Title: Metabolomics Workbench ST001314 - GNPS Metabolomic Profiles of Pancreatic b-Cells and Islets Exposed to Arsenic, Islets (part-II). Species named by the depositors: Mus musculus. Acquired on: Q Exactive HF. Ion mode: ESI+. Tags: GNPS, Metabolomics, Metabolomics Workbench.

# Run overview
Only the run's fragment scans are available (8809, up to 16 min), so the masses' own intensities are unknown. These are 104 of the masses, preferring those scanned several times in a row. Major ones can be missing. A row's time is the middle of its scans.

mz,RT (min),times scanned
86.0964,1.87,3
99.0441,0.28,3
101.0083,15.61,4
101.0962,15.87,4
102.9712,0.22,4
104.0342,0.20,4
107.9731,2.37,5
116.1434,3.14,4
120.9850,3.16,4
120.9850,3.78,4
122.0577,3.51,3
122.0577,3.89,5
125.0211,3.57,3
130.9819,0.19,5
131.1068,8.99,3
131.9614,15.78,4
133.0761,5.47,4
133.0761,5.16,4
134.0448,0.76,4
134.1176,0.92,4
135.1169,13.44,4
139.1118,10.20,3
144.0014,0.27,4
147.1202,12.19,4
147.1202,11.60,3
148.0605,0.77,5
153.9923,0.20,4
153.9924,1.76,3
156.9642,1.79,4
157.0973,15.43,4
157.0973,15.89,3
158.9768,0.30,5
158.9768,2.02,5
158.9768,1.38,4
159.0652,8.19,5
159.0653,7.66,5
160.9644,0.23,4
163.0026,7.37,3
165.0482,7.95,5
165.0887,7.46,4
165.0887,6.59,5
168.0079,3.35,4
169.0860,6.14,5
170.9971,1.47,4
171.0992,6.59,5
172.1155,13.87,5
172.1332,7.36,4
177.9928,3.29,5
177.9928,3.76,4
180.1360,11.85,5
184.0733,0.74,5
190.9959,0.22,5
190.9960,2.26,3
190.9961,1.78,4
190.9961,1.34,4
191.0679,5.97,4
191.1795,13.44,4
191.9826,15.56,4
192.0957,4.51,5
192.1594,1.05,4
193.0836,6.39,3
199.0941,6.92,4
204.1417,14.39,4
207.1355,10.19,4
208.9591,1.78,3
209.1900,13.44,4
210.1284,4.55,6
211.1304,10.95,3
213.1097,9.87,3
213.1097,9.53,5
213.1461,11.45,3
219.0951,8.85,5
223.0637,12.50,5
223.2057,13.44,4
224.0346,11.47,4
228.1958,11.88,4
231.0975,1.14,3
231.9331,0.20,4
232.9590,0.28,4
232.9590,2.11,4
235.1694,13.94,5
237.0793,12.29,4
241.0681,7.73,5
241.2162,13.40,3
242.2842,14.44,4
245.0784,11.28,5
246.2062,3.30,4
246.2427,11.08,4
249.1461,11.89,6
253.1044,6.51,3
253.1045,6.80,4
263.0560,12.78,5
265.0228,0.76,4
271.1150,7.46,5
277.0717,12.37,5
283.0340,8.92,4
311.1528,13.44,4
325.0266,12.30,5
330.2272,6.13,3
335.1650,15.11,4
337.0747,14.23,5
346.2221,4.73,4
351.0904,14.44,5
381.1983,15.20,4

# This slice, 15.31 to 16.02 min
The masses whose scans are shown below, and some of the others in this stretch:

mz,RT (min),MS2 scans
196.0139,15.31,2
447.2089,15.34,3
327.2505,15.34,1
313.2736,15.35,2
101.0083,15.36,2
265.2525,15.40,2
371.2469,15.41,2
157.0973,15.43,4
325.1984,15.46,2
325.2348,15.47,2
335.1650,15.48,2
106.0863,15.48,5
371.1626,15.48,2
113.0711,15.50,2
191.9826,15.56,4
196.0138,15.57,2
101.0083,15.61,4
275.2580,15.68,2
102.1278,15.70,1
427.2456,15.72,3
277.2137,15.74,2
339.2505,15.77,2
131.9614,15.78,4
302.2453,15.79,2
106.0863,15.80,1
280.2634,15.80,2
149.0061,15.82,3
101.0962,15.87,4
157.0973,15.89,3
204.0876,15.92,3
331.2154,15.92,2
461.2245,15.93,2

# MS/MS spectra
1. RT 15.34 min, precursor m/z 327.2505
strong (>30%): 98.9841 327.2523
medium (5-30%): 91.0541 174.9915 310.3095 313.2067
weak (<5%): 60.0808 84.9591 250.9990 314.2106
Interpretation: No annotation.

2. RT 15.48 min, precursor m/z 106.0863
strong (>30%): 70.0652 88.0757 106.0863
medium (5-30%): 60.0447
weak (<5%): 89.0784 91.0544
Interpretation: [M+H]+ of Diethanolamine (C4H11NO2); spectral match. OCCNCCO. (Organonitrogen compounds).
Annotated peaks:
60.0447 C2H6NO+ (C2H6O lost)
70.0652 C4H8N+ (2 H2O lost)
88.0757 C4H10NO+ (H2O lost)
106.0863 C4H12NO2+ (precursor)

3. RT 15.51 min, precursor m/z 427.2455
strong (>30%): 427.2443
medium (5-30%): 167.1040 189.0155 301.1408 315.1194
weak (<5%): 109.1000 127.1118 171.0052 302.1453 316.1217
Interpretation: C24H36NaO5+; most likely C24H36O5 as [M+Na]+. No structure assigned. Likely class: Benzene and substituted derivatives.
Annotated peaks:
127.1118 C8H15O+
167.1040 C8H16NaO2+
189.0155 C8H6NaO4+
301.1408 C16H22NaO4+
315.1194 C16H20NaO5+
427.2443 C24H36NaO5+ (precursor)
Candidates for C24H36O5 [M+Na]+, with the chance of each:
CCCCC(CC)COC(=O)c1ccccc1C(=O)OCC(CC)CCC(C)=O (in silico) 0.08
2-O-octanoyl 1-O-octyl benzene-1,2-dicarboxylate, CCCCCCCCOC(=O)c1ccccc1C(=O)OC(=O)CCCCCCC 0.05
other 0.87

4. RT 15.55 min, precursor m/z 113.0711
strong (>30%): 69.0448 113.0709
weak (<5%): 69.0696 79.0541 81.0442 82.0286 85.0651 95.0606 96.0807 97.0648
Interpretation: The ion is C5H9N2O+. May be an in-source fragment.
Annotated peaks:
69.0448 C3H5N2+ (C2H4O lost)
82.0286 C4H4NO+ (CH5N lost)
113.0709 C5H9N2O+ (precursor)

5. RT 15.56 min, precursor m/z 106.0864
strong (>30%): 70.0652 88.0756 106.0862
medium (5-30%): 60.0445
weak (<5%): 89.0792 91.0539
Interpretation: C4H11NO2, seen as [M+H]+; assigned to Diethanolamine, OCCNCCO. Likely class: Organonitrogen compounds.
Annotated peaks:
60.0445 C2H6NO+ (C2H6O lost)
70.0652 C4H8N+ (2 H2O lost)
88.0756 C4H10NO+ (H2O lost)
106.0862 C4H12NO2+ (precursor)
Candidates for C4H11NO2 [M+H]+, with the chance of each:
Diethanolamine, OCCNCCO 0.92
other 0.08

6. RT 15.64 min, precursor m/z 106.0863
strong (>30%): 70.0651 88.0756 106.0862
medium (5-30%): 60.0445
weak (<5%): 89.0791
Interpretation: C4H11NO2, seen as [M+H]+; assigned to Diethanolamine, OCCNCCO. Likely class: Organonitrogen compounds.
Annotated peaks:
60.0445 C2H6NO+ (C2H6O lost)
70.0651 C4H8N+ (2 H2O lost)
88.0756 C4H10NO+ (H2O lost)
106.0862 C4H12NO2+ (precursor)
Candidates for C4H11NO2 [M+H]+, with the chance of each:
Diethanolamine, OCCNCCO 0.92
other 0.08

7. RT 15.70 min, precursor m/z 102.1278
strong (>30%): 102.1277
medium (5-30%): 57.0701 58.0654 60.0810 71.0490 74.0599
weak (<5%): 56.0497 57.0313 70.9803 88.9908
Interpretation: The ion is C6H16N+. Likely class: Organonitrogen compounds.
Annotated peaks:
57.0701 C4H9+ (C2H7N lost)
58.0654 C3H8N+ (C3H8 lost)
60.0810 C3H10N+ (C3H6 lost)
102.1277 C6H16N+ (precursor)

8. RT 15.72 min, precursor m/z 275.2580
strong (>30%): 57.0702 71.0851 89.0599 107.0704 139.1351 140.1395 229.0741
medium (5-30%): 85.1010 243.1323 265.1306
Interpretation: C16H35O3+; most likely C16H34O3 as [M+H]+. No structure assigned.
Annotated peaks:
57.0702 C4H9+
71.0851 C5H11+
85.1010 C6H13+
107.0704 C4H11O3+
Candidates for C16H34O3 [M+H]+, with the chance of each:
2-(2-dodecoxyethoxy)ethanol, CCCCCCCCCCCCOCCOCCO 0.46
2-[2-(9-methylundecoxy)ethoxy]ethanol, CCC(C)CCCCCCCCOCCOCCO 0.03
other 0.51

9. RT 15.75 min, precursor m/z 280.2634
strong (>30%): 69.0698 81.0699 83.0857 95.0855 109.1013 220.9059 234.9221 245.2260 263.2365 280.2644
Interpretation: The ion is C18H34NO+.
Annotated peaks:
69.0698 C5H9+
81.0699 C6H9+
83.0857 C6H11+
95.0855 C7H11+
109.1013 C8H13+
245.2260 C18H29+ (H2O + NH3 lost)
263.2365 C18H31O+ (NH3 lost)
280.2644 C18H34NO+ (precursor)

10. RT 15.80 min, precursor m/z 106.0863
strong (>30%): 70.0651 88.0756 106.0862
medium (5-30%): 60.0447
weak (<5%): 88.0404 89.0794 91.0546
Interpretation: The ion is C4H12NO2+. Likely class: Organonitrogen compounds.
Annotated peaks:
60.0447 C2H6NO+ (C2H6O lost)
70.0651 C4H8N+ (2 H2O lost)
88.0756 C4H10NO+ (H2O lost)
106.0862 C4H12NO2+ (precursor)

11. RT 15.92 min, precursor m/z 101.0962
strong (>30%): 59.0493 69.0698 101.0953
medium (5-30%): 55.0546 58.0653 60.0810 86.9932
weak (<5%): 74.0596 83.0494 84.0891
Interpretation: The ion is C6H13O+. Likely class: Organooxygen compounds.
Annotated peaks:
55.0546 C4H7+ (C2H6O lost)
59.0493 C3H7O+ (C3H6 lost)
69.0698 C5H9+ (CH4O lost)
101.0953 C6H13O+ (precursor)

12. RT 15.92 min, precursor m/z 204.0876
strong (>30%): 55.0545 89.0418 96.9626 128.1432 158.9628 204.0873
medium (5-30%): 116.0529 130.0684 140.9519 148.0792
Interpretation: The ion is C9H18NS2+. Another ion of the same compound would help confirm this.
Annotated peaks:
55.0545 C4H7+
89.0418 C4H9S+
116.0529 C5H10NS+ (C4H8S lost)
128.1432 C8H18N+ (CS2 lost)
130.0684 C6H12NS+ (C3H6S lost)
204.0873 C9H18NS2+ (precursor)

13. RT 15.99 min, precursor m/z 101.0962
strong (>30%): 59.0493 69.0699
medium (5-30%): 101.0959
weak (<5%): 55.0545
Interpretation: The ion is C6H13O+. Likely class: Organooxygen compounds.
Annotated peaks:
59.0493 C3H7O+ (C3H6 lost)
69.0699 C5H9+ (CH4O lost)
101.0959 C6H13O+ (precursor)

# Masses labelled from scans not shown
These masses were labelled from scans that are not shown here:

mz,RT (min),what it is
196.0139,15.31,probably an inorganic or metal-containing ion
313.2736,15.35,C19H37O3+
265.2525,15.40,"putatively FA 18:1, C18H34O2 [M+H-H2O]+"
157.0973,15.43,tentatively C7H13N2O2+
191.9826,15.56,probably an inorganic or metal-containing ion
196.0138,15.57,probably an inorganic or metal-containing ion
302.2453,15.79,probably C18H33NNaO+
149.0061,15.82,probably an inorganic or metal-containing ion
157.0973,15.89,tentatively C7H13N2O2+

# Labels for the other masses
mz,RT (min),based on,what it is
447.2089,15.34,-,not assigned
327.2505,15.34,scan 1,not assigned
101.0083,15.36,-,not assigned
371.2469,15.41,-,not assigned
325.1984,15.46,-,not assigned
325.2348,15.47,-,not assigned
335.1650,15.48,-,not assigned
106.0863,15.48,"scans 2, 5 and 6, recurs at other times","putatively Diethanolamine, C4H11NO2 [M+H]+, usually a lab contaminant (perhaps background, or a peak's tail)"
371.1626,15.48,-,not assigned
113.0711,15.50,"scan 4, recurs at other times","C5H9N2O+ (perhaps background, or a peak's tail)"
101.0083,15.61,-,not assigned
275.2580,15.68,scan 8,probably C16H34O3 [M+H]+
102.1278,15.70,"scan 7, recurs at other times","C6H16N+ (perhaps background, or a peak's tail)"
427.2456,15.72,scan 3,probably C24H36O5 [M+Na]+
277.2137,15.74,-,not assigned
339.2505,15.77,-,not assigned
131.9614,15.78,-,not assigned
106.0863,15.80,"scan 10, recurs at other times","C4H12NO2+ (perhaps background, or a peak's tail)"
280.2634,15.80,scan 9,C18H34NO+
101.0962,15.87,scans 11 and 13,C6H13O+
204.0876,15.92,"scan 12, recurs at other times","probably C9H18NS2+ (perhaps background, or a peak's tail)"
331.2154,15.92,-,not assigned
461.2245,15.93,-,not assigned